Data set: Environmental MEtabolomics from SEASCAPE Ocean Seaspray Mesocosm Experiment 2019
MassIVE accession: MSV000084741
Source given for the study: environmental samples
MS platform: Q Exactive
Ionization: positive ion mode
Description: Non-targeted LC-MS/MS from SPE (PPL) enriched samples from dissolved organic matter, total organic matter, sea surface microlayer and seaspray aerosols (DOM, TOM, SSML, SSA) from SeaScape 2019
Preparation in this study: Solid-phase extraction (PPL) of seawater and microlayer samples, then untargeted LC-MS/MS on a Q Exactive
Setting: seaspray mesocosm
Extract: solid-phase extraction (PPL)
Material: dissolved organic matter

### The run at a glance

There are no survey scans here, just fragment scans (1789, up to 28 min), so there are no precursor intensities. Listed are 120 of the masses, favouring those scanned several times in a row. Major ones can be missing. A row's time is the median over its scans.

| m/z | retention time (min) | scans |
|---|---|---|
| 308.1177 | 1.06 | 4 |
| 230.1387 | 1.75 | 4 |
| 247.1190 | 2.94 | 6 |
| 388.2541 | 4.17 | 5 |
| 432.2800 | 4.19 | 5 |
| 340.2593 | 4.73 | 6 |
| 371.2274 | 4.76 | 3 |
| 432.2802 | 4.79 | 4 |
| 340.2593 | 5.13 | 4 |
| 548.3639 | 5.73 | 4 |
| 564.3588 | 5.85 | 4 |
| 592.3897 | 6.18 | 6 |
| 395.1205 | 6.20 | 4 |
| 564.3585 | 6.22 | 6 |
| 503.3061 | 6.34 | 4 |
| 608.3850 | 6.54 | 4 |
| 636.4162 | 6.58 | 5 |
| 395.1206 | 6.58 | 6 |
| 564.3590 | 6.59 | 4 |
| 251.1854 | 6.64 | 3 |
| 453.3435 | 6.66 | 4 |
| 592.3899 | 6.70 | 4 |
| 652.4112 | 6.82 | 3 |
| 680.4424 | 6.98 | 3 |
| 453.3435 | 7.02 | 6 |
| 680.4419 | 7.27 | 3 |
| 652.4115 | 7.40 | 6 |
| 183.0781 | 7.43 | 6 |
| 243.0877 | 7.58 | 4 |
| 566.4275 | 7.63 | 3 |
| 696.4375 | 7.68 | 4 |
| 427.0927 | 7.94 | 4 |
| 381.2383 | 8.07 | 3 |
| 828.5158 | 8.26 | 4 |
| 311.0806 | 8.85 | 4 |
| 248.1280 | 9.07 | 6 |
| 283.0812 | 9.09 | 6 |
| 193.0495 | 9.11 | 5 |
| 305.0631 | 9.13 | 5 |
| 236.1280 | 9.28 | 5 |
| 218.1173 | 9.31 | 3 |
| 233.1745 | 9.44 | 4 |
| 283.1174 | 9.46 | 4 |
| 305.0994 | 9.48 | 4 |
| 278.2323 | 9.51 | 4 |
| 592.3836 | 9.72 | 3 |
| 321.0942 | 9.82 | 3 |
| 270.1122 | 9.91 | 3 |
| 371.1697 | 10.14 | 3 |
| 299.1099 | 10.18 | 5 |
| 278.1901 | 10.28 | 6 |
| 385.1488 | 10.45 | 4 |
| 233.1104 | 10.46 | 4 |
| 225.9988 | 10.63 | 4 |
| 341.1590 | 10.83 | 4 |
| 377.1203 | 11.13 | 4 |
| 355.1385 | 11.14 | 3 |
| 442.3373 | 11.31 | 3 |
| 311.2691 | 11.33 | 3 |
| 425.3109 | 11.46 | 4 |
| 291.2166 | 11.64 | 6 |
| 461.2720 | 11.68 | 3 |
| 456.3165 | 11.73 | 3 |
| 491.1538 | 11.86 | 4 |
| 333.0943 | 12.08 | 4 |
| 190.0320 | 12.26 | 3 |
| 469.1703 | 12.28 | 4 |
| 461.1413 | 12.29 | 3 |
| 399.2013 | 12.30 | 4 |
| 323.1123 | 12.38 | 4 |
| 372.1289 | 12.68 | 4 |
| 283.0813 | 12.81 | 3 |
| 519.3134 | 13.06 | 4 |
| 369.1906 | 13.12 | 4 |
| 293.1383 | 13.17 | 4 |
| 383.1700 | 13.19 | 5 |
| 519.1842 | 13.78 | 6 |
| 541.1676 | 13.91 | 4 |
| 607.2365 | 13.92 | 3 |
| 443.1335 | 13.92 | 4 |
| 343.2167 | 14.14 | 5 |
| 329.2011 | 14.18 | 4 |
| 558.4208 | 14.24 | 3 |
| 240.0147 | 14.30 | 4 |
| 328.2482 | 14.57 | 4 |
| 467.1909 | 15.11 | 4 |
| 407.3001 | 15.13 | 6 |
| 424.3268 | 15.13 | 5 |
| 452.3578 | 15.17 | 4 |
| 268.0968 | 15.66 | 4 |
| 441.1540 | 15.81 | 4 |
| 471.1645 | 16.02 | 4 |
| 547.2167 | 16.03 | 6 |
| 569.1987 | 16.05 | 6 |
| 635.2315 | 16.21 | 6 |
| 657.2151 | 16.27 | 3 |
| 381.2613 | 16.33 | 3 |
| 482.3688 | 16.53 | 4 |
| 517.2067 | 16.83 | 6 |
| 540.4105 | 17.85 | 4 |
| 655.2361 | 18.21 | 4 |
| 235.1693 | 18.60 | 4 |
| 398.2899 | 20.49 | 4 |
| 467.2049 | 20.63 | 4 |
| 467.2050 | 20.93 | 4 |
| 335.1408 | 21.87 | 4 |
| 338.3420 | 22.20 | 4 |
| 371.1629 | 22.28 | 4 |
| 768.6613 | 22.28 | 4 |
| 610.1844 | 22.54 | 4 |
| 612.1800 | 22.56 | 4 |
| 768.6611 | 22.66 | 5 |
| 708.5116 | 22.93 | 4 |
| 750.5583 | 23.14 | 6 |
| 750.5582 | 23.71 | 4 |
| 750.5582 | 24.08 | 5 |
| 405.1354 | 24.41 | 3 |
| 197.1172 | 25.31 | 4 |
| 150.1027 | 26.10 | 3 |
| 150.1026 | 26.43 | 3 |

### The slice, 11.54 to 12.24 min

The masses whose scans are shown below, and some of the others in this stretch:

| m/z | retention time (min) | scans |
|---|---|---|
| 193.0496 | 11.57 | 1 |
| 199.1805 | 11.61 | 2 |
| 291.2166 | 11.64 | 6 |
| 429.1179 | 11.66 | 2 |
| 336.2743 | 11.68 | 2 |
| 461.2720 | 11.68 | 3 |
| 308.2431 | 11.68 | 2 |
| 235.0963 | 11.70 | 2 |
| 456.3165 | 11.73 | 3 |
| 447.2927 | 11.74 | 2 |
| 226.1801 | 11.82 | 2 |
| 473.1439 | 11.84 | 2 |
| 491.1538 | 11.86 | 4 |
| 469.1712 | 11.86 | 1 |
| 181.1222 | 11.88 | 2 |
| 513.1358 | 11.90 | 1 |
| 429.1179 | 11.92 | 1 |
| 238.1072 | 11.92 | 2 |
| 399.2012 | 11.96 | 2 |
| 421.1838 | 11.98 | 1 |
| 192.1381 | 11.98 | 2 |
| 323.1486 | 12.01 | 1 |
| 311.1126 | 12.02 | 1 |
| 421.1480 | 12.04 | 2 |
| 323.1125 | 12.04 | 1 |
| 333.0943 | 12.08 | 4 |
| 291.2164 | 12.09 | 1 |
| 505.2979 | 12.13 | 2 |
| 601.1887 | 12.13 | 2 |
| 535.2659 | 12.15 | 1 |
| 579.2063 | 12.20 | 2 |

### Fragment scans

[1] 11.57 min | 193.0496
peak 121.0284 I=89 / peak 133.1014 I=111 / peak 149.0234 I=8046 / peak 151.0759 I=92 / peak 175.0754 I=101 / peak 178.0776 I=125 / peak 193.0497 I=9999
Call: Ion formula C10H9O4+; adduct and structure open. Possibly formed in the source.
Annotated peaks:
  193.0497: precursor
  149.0234: C8H5O3+ loss of C2H4O

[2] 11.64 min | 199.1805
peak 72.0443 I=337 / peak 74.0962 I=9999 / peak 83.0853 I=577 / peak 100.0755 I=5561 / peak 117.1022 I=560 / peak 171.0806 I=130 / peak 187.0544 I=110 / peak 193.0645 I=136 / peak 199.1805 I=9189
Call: C11H23N2O+; most likely C11H22N2O as [M+H]+. No structure assigned. Class: Organic carbonic acids and derivatives.
Chance of each structure for C11H22N2O [M+H]+:
  3-cyclohexyl-1,1-diethylurea, CCN(CC)C(=O)NC1CCCCC1: 0.20
  not listed: 0.80
Annotated peaks:
  199.1805: precursor
  117.1022: C5H13N2O+ loss of C6H10
  100.0755: C5H10NO+ loss of C6H13N
  83.0853: C6H11+ loss of C5H12N2O
  74.0962: C4H12N+ loss of C7H11NO

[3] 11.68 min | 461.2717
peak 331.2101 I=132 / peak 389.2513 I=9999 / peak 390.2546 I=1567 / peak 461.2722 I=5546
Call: C21H42NaO9+; most likely C21H42O9 as [M+Na]+. No structure assigned.
Chance of each structure for C21H42O9 [M+Na]+:
  CC(O)COC(C)COC(C)COC(C)COC(C)COC(C)COCCC(=O)O: 0.24
  CC(O)COC(C)COC(C)COC(C)COC(C)COC(C)COC(C)C(=O)O (in silico): 0.11
  not listed: 0.65
Annotated peaks:
  461.2722: precursor
  389.2513: C18H38NaO7+ loss of C3H4O2

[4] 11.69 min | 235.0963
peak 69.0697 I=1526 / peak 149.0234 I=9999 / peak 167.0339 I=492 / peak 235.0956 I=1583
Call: Ion formula C13H15O4+; adduct and structure open.
Chance of each structure for C13H14O4 [M+H]+:
  O=C1OCCCCCOC(=O)c2ccccc21: 0.09
  4,4-dimethyl-3,5-dihydro-2,6-benzodioxonine-1,7-dione, CC1(C)COC(=O)c2ccccc2C(=O)OC1: 0.05
  CC1(C)COC(=O)c2cccc(c2)C(=O)OC1: 0.04
  not listed: 0.82
Annotated peaks:
  235.0956: precursor
  167.0339: C8H7O4+ loss of C5H8
  149.0234: C8H5O3+ loss of C5H10O
  69.0697: C5H9+ loss of C8H6O4

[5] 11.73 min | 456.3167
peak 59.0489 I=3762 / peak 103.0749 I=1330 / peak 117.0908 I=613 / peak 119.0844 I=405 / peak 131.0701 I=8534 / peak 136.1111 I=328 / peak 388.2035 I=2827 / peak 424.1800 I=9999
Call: Elutes with scan 3, and the two masses fit one molecule, C21H42O9, as [M+Na]+ there and [M+NH4]+ here. So this ion is probably C21H46NO9+.
Chance of each structure for C21H42O9 [M+NH4]+:
  CC(O)COC(C)COC(C)COC(C)COC(C)COC(C)COC(C)C(=O)O (in silico): 0.14
  CC(O)COC(C)COC(C)COC(C)COC(C)COC(C)COCCC(=O)O: 0.05
  not listed: 0.81
Annotated peaks:
  131.0701: C6H11O3+
  117.0908: C6H13O2+
  103.0749: C5H11O2+
  59.0489: C3H7O+

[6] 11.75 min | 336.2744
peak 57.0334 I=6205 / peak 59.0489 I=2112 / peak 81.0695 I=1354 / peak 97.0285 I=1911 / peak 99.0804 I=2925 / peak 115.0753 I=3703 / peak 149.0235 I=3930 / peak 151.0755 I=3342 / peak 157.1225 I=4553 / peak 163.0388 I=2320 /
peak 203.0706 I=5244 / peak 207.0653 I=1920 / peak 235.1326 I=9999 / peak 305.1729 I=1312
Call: C17H38NO5+; most likely C17H34O5 as [M+NH4]+. No structure assigned.

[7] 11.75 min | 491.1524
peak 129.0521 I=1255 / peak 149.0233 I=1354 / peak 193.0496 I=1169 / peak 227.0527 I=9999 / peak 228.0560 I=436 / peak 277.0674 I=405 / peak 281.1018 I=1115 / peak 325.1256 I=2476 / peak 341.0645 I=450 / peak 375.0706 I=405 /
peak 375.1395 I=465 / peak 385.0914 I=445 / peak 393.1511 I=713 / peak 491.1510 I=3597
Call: C22H28NaO11+; most likely C22H28O11 as [M+Na]+. No structure assigned. A better scan would help confirm this.
Annotated peaks:
  491.1510: precursor
  393.1511: C18H26NaO8+ loss of C4H2O3
  385.0914: C20H17O8+
  325.1256: C14H22NaO7+ loss of C8H6O4
  281.1018: C14H17O6+
  277.0674: C12H14NaO6+
  227.0527: C8H12NaO6+
  193.0496: C10H9O4+
  149.0233: C8H5O3+
  129.0521: C4H10NaO3+

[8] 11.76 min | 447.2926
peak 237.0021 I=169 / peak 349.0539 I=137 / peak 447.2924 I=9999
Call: Ion formula C21H44NaO8+; adduct and structure open. This ion alone may not settle the call.

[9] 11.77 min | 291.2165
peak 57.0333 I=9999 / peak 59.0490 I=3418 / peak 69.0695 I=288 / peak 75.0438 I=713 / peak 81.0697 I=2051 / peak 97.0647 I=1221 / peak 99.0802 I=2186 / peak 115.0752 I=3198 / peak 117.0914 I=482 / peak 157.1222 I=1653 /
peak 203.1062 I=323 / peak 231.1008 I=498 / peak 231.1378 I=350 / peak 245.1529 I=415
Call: [M+H]+ of C15H30O5; a weak lead is C=CCOCC(C)OCC(C)OCC(C)OCC(C)O or something close to it.
Chance of each structure for C15H30O5 [M+H]+:
  C=CCOCC(C)OCC(C)OCC(C)OCC(C)O: 0.40
  2-[2-[2-(2-prop-2-enoxypropoxy)propoxy]propoxy]propan-1-ol, C=CCOC(C)COC(C)COC(C)COC(C)CO: 0.18
  not listed: 0.42
Annotated peaks:
  157.1222: C9H17O2+ loss of C6H14O3
  117.0914: C6H13O2+ loss of C9H18O3
  115.0752: C6H11O2+ loss of C9H20O3
  99.0802: C6H11O+ loss of C9H20O4
  97.0647: C6H9O+
  81.0697: C6H9+
  75.0438: C3H7O2+
  59.0490: C3H7O+
  57.0333: C3H5O+

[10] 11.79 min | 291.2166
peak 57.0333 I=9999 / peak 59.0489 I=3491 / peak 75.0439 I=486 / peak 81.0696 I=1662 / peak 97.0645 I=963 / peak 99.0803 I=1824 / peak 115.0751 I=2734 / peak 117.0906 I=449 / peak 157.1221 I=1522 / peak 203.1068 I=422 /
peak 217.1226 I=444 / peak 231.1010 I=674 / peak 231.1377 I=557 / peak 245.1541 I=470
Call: [M+H]+ of C15H30O5; a weak lead is C=CCOCC(C)OCC(C)OCC(C)OCC(C)O or something close to it.
Chance of each structure for C15H30O5 [M+H]+:
  C=CCOCC(C)OCC(C)OCC(C)OCC(C)O: 0.40
  2-[2-[2-(2-prop-2-enoxypropoxy)propoxy]propoxy]propan-1-ol, C=CCOC(C)COC(C)COC(C)COC(C)CO: 0.18
  not listed: 0.42
Annotated peaks:
  157.1221: C9H17O2+ loss of C6H14O3
  117.0906: C6H13O2+ loss of C9H18O3
  115.0751: C6H11O2+ loss of C9H20O3
  99.0803: C6H11O+ loss of C9H20O4
  97.0645: C6H9O+
  81.0696: C6H9+
  75.0439: C3H7O2+
  59.0489: C3H7O+
  57.0333: C3H5O+

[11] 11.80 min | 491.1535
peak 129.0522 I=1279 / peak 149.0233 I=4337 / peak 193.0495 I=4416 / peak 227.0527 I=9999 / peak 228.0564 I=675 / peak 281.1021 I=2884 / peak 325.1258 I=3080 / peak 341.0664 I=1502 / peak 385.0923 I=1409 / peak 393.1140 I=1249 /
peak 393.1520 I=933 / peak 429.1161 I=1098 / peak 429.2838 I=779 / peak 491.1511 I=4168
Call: C22H28NaO11+; most likely C22H28O11 as [M+Na]+. No structure assigned. A better scan would help confirm this.
Annotated peaks:
  491.1511: precursor
  393.1520: C18H26NaO8+ loss of C4H2O3
  393.1140: C17H22NaO9+ loss of C5H6O2
  385.0923: C20H17O8+
  325.1258: C14H22NaO7+ loss of C8H6O4
  281.1021: C14H17O6+
  227.0527: C8H12NaO6+
  193.0495: C10H9O4+
  149.0233: C8H5O3+
  129.0522: C4H10NaO3+

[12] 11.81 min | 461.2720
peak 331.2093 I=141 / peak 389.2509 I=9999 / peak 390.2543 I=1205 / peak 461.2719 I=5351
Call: C21H42NaO9+; most likely C21H42O9 as [M+Na]+. No structure assigned.
Chance of each structure for C21H42O9 [M+Na]+:
  CC(O)COC(C)COC(C)COC(C)COC(C)COC(C)COCCC(=O)O: 0.24
  CC(O)COC(C)COC(C)COC(C)COC(C)COC(C)COC(C)C(=O)O (in silico): 0.11
  not listed: 0.65
Annotated peaks:
  461.2719: precursor
  389.2509: C18H38NaO7+ loss of C3H4O2

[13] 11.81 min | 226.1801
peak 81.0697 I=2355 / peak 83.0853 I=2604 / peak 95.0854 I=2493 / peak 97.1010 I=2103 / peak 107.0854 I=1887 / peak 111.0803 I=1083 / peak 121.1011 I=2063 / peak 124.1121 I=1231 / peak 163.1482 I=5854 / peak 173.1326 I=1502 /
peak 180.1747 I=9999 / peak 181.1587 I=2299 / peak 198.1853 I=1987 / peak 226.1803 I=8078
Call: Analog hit: Brassylic acid | O=C(O)CCCCCCCCCCCC(=O)O | [M+H-H2O]+ | delta -0.9840 | +HN -O. That gives C13H24NO2+. The scaffold is a hypothesis.
Annotated peaks:
  226.1803: precursor
  181.1587: C12H21O+ loss of CH3NO
  180.1747: C12H22N+ loss of CH2O2
  173.1326: C13H17+ loss of 2 H2O + NH3
  163.1482: C12H19+ loss of CH5NO2
  124.1121: C8H14N+ loss of C5H10O2
  121.1011: C9H13+ loss of C4H11NO2
  111.0803: C7H11O+ loss of C6H13NO
  107.0854: C8H11+ loss of C5H13NO2
  97.1010: C7H13+ loss of C6H11NO2
  95.0854: C7H11+ loss of C6H13NO2
  83.0853: C6H11+ loss of C7H13NO2
  81.0697: C6H9+ loss of C7H15NO2

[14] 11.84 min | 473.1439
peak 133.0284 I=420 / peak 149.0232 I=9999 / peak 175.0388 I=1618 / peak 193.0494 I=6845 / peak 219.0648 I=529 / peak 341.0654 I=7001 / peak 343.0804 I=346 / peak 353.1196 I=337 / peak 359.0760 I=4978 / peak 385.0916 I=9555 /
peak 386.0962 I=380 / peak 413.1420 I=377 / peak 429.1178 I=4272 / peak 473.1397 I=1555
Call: [M+H]+ of C24H24O10; a weak lead is O=C1OCCOCCOC(=O)c2cccc(c2)C(=O)OCCOCCOC(=O)c2cccc1c2 or something close to it. Class: Carboxylic acids and derivatives.
Annotated peaks:
  473.1397: precursor
  429.1178: C22H21O9+ loss of C2H4O
  385.0916: C20H17O8+ loss of C4H8O2
  359.0760: C18H15O8+ loss of C6H10O2
  341.0654: C18H13O7+ loss of C6H12O3
  219.0648: C12H11O4+
  193.0494: C10H9O4+
  175.0388: C10H7O3+
  149.0232: C8H5O3+
  133.0284: C8H5O2+

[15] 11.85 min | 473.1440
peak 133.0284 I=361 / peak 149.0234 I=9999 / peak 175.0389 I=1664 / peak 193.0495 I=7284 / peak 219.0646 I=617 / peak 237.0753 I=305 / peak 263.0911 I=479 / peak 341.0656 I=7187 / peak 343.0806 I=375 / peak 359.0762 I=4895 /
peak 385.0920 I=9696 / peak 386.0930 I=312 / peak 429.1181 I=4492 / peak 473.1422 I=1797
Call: [M+H]+ of C24H24O10; a weak lead is O=C1OCCOCCOC(=O)c2cccc(c2)C(=O)OCCOCCOC(=O)c2cccc1c2 or something close to it. Class: Carboxylic acids and derivatives.
Annotated peaks:
  473.1422: precursor
  429.1181: C22H21O9+ loss of C2H4O
  385.0920: C20H17O8+ loss of C4H8O2
  359.0762: C18H15O8+ loss of C6H10O2
  341.0656: C18H13O7+ loss of C6H12O3
  263.0911: C14H15O5+
  219.0646: C12H11O4+
  193.0495: C10H9O4+
  175.0389: C10H7O3+
  149.0234: C8H5O3+

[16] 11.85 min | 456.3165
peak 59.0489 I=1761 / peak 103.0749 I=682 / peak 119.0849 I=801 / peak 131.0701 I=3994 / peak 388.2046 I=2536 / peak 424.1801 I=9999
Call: Comes out with scan 3, and the two masses fit one molecule, C21H42O9, as [M+Na]+ there and [M+NH4]+ here. The ion is then C21H46NO9+.

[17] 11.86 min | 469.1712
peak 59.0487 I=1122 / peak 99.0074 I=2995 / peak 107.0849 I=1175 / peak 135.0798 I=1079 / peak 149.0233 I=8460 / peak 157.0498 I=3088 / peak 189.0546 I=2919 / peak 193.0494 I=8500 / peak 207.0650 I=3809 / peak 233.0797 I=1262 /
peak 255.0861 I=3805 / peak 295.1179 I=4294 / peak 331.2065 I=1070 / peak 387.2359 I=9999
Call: Comes out with scan 7, and the two masses fit one molecule, C22H28O11, as [M+Na]+ there and [M+H]+ here. The ion is then C22H29O11+.
Annotated peaks:
  295.1179: C15H19O6+ loss of C7H10O5
  255.0861: C12H15O6+
  233.0797: C13H13O4+
  207.0650: C11H11O4+
  193.0494: C10H9O4+
  189.0546: C11H9O3+
  157.0498: C7H9O4+
  149.0233: C8H5O3+
  135.0798: C9H11O+
  107.0849: C8H11+
  99.0074: C4H3O3+
  59.0487: C3H7O+

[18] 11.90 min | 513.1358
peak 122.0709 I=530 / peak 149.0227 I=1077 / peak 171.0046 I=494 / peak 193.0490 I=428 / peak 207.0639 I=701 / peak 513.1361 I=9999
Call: Elutes with scan 7, and together they fit one molecule, C22H28O11, as [M+Na]+ there and [M+2Na-H]+ here. Going by this scan only: Ion formula probably C24H26NaO11+. A better scan would help confirm this.
Annotated peaks:
  513.1361: precursor
  193.0490: C10H9O4+
  149.0227: C8H5O3+

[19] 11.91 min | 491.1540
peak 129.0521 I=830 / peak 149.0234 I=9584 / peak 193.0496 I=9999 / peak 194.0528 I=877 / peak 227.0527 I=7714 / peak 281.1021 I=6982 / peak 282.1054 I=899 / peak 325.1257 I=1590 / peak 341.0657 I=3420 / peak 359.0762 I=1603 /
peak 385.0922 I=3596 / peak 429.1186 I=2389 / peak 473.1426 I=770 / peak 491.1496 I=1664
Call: [M+H]+ of C24H26O11; a weak lead is O=C(OCCO)c1ccc(C(=O)OCCOC(=O)c2ccc(C(=O)OCCOCCO)cc2)cc1 or something close to it. Class: Carboxylic acids and derivatives. A better scan would help confirm this.
Chance of each structure for C24H26O11 [M+H]+:
  O=C(OCCO)c1ccc(C(=O)OCCOC(=O)c2ccc(C(=O)OCCOCCO)cc2)cc1: 0.22
  not listed: 0.78
Annotated peaks:
  491.1496: precursor
  473.1426: C24H25O10+ loss of H2O
  429.1186: C22H21O9+ loss of C2H6O2
  385.0922: C20H17O8+ loss of C4H10O3
  359.0762: C18H15O8+ loss of C6H12O3
  341.0657: C18H13O7+ loss of C6H14O4
  281.1021: C14H17O6+
  193.0496: C10H9O4+
  149.0234: C8H5O3+

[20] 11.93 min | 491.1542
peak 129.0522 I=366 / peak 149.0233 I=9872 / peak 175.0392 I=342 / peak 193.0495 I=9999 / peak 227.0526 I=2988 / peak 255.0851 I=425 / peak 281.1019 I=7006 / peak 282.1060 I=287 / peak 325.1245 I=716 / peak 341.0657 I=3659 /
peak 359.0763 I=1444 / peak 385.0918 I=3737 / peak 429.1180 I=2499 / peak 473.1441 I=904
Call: [M+H]+ of C24H26O11; a weak lead is O=C(OCCO)c1ccc(C(=O)OCCOC(=O)c2ccc(C(=O)OCCOCCO)cc2)cc1 or something close to it. Class: Carboxylic acids and derivatives.
Chance of each structure for C24H26O11 [M+H]+:
  O=C(OCCO)c1ccc(C(=O)OCCOC(=O)c2ccc(C(=O)OCCOCCO)cc2)cc1: 0.24
  not listed: 0.76
Annotated peaks:
  473.1441: C24H25O10+ loss of H2O
  429.1180: C22H21O9+ loss of C2H6O2
  385.0918: C20H17O8+ loss of C4H10O3
  359.0763: C18H15O8+ loss of C6H12O3
  341.0657: C18H13O7+ loss of C6H14O4
  281.1019: C14H17O6+
  193.0495: C10H9O4+
  149.0233: C8H5O3+

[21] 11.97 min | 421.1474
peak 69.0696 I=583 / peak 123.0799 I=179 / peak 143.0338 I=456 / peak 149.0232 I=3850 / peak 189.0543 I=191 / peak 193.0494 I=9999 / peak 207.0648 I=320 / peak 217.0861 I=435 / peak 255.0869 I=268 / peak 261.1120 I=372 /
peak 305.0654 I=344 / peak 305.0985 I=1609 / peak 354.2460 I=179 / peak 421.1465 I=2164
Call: Ion formula probably C21H25O9+.
Annotated peaks:
  421.1465: precursor
  217.0861: C13H13O3+
  193.0494: C10H9O4+
  149.0232: C8H5O3+
  143.0338: C6H7O4+
  69.0696: C5H9+

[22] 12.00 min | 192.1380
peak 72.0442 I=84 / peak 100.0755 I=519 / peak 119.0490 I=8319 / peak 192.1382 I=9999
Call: Ion formula C12H18NO+; adduct and structure open. Class: Benzene and substituted derivatives.
Annotated peaks:
  192.1382: precursor
  119.0490: C8H7O+ loss of C4H11N
  100.0755: C5H10NO+ loss of C7H8

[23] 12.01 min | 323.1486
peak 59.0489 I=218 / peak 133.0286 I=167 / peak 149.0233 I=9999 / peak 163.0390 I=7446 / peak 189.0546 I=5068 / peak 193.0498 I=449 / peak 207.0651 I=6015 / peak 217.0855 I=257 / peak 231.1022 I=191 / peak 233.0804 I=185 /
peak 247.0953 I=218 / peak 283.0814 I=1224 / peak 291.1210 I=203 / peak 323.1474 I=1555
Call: Ion formula C17H23O6+; adduct and structure open. Class: Benzene and substituted derivatives.
Annotated peaks:
  323.1474: precursor
  207.0651: C11H11O4+ loss of C6H12O2
  193.0498: C10H9O4+ loss of C7H14O2
  189.0546: C11H9O3+ loss of C6H14O3
  163.0390: C9H7O3+ loss of C8H16O3
  149.0233: C8H5O3+ loss of C9H18O3

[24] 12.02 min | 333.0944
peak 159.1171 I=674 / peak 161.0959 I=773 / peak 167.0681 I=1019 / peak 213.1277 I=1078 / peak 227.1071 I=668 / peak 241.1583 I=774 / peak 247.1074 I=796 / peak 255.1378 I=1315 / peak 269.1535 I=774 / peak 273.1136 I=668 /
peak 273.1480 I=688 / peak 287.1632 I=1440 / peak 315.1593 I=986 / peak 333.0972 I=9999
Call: Likely calcium adduct ion: CaC15H21N2O2S+.

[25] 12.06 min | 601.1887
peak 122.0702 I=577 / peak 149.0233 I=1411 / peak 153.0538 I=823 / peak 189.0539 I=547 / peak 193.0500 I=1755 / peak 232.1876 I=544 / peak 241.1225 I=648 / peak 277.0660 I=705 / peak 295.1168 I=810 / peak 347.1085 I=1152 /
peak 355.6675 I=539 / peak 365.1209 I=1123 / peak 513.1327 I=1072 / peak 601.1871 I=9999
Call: Ion formula probably C28H34NaO13+.
Annotated peaks:
  601.1871: precursor
  365.1209: C16H22NaO8+
  295.1168: C15H19O6+
  241.1225: C16H17O2+
  193.0500: C10H9O4+
  189.0539: C11H9O3+
  153.0538: C8H9O3+
  149.0233: C8H5O3+

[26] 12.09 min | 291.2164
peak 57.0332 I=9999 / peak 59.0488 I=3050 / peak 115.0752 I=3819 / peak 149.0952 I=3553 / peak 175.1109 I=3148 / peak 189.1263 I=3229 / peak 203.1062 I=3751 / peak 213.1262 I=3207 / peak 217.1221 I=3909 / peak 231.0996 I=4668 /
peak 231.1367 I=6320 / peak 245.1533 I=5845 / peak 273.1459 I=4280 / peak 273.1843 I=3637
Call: Ion formula probably C15H31O5+.

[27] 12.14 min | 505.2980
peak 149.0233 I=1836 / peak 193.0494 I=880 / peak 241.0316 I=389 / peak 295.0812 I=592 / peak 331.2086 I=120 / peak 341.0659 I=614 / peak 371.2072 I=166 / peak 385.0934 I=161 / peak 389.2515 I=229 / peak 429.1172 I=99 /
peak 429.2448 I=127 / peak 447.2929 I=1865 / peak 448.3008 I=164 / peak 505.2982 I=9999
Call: C23H46NaO10+; most likely C23H46O10 as [M+Na]+. No structure assigned.
Chance of each structure for C23H46O10 [M+Na]+:
  CC(O)COC(C)COC(C)COC(C)COC(C)COC(C)COC(C)COCC(=O)O (in silico): 0.09
  CC(CO)OCC(C)OCC(C)OCC(C)OCC(C)OCC(C)OCC(C)OCC(=O)O (in silico): 0.05
  not listed: 0.86
Annotated peaks:
  505.2982: precursor
  447.2929: C21H44NaO8+ loss of C2H2O2
  429.2448: C20H38NaO8+ loss of C3H8O2
  389.2515: C18H38NaO7+ loss of C5H8O3
  331.2086: C15H32NaO6+ loss of C8H14O4
  193.0494: C10H9O4+
  149.0233: C8H5O3+

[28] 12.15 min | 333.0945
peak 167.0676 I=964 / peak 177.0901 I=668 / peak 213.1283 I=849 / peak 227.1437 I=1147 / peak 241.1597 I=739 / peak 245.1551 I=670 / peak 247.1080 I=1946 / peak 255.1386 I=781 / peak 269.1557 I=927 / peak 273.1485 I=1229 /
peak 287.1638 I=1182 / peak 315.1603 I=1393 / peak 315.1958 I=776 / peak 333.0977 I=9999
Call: Likely calcium adduct ion: CaC15H21N2O2S+.

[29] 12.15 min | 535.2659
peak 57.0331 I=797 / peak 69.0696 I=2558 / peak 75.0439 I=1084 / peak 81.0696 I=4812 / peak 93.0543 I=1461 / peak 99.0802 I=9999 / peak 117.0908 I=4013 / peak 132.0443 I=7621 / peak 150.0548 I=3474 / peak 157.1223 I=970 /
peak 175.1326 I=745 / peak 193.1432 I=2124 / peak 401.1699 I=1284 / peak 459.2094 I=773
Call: C27H39N2O9+; most likely C27H38N2O9 as [M+H]+. No structure assigned.
Annotated peaks:
  401.1699: C21H25N2O6+ loss of C6H14O3
  193.1432: C9H21O4+
  175.1326: C9H19O3+
  157.1223: C9H17O2+
  150.0548: C8H8NO2+
  132.0443: C8H6NO+
  117.0908: C6H13O2+
  99.0802: C6H11O+
  93.0543: C3H9O3+
  81.0696: C6H9+
  75.0439: C3H7O2+
  69.0696: C5H9+
  57.0331: C3H5O+

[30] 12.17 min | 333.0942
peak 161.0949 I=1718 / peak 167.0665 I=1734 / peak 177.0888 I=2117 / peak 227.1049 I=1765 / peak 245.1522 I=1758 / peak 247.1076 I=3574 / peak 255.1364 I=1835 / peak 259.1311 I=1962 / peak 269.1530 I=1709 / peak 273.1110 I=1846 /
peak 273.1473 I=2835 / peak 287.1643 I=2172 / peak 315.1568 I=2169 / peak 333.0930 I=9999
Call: Likely calcium adduct ion: CaC15H21N2O2S+.

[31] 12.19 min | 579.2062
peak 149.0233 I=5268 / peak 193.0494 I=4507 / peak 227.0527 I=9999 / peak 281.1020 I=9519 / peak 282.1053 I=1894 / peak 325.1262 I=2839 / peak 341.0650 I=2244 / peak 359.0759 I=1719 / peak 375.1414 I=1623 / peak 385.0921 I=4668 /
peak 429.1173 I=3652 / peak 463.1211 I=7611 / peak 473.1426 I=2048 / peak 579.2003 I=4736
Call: C26H36NaO13+; most likely C26H36O13 as [M+Na]+. No structure assigned. A better scan would help confirm this.
Annotated peaks:
  579.2003: precursor
  463.1211: C20H24NaO11+ loss of C6H12O2
  375.1414: C18H24NaO7+
  325.1262: C14H22NaO7+
  281.1020: C14H17O6+
  227.0527: C8H12NaO6+
  193.0494: C10H9O4+
  149.0233: C8H5O3+

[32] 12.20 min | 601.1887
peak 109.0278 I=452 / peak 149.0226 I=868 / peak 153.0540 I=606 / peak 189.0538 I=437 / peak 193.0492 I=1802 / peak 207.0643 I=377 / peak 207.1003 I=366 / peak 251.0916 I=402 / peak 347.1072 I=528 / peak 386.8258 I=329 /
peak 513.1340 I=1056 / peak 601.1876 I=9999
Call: Comes out with scan 31, and together they fit one molecule, C26H36O13, as [M+Na]+ there and [M+2Na-H]+ here. Going by this scan only: Ion formula probably C28H34NaO13+.
Chance of each structure for C28H34O13 [M+Na]+:
  O=C(OCCOCCO)c1ccc(C(=O)OCCOCCOC(=O)c2ccc(C(=O)OCCOCCO)cc2)cc1 (in silico): 0.09
  O=C(OCCOCCO)c1ccccc1C(=O)OCCOCCOC(=O)c1ccccc1C(=O)OCCOCCO: 0.05
  not listed: 0.86
Annotated peaks:
  601.1876: precursor
  251.0916: C13H15O5+
  207.0643: C11H11O4+
  193.0492: C10H9O4+
  189.0538: C11H9O3+
  153.0540: C8H9O3+
  149.0226: C8H5O3+
  109.0278: C6H5O2+

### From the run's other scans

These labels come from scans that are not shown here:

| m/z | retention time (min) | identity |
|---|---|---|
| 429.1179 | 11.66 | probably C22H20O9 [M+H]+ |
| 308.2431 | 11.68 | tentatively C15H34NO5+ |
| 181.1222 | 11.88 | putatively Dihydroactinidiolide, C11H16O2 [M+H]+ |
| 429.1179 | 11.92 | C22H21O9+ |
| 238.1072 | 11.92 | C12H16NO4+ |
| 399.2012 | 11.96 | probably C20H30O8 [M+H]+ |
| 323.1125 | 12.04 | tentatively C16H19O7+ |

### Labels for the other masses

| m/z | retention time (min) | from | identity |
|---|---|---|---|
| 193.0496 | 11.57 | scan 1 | C10H9O4+ |
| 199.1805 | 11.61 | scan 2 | probably C11H22N2O [M+H]+ |
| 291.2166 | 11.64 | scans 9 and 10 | tentatively C=CCOCC(C)OCC(C)OCC(C)OCC(C)O or an isomer, C15H30O5 [M+H]+, usually a lab contaminant |
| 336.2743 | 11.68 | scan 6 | probably C17H34O5 [M+NH4]+ |
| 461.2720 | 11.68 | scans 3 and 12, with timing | probably [M+Na]+ of the molecule that gives 456.3165 (C21H42O9) |
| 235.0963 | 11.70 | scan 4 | C13H15O4+ |
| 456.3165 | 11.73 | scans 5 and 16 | probably C21H42O9 [M+NH4]+ |
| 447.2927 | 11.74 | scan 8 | probably C21H44NaO8+ |
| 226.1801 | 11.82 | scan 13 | C13H24NO2+ |
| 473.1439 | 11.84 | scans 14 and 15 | tentatively O=C1OCCOCCOC(=O)c2cccc(c2)C(=O)OCCOCCOC(=O)c2cccc1c2 or an isomer, C24H24O10 [M+H]+, usually a lab contaminant |
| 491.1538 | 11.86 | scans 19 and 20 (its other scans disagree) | tentatively O=C(OCCO)c1ccc(C(=O)OCCOC(=O)c2ccc(C(=O)OCCOCCO)cc2)cc1 or an isomer, C24H26O11 [M+H]+, usually a lab contaminant |
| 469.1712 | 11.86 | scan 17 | probably C22H28O11 [M+H]+ |
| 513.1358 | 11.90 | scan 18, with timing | probably [M+Na]+ of the molecule that gives 491.1538 (C24H26O11), usually a lab contaminant |
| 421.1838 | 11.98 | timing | probably [M+Na]+ of the molecule that gives 399.2012 (C20H30O8) |
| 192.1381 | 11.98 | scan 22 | C12H18NO+ |
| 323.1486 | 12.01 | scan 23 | C17H23O6+ |
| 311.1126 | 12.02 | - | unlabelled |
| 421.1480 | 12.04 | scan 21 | tentatively C21H25O9+ |
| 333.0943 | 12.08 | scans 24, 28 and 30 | probably a calcium adduct ion |
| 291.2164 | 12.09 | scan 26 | tentatively C15H31O5+ |
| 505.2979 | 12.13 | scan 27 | probably C23H46O10 [M+Na]+ |
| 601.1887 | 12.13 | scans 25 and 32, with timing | tentatively C28H34NaO13+, though it may just be [M+2Na-H]+ of the molecule that gives 579.2063 (C26H36O13) |
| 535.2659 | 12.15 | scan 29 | probably C27H38N2O9 [M+H]+ |
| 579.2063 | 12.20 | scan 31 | probably C26H36O13 [M+Na]+ |

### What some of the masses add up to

- At 11.73 min, 2 masses probably come from one molecule, C21H42O9: 456.3165 [M+NH4]+ and 461.2720 [M+Na]+.
- At 11.86 min, 2 masses probably come from one molecule, tentatively O=C(OCCO)c1ccc(C(=O)OCCOC(=O)c2ccc(C(=O)OCCOCCO)cc2)cc1 or an isomer (C24H26O11), usually a lab contaminant: 491.1538 [M+H]+ and 513.1358 [M+Na]+.
- At 11.96 min, 2 masses probably come from one molecule, C20H30O8: 399.2012 [M+H]+ and 421.1838 [M+Na]+.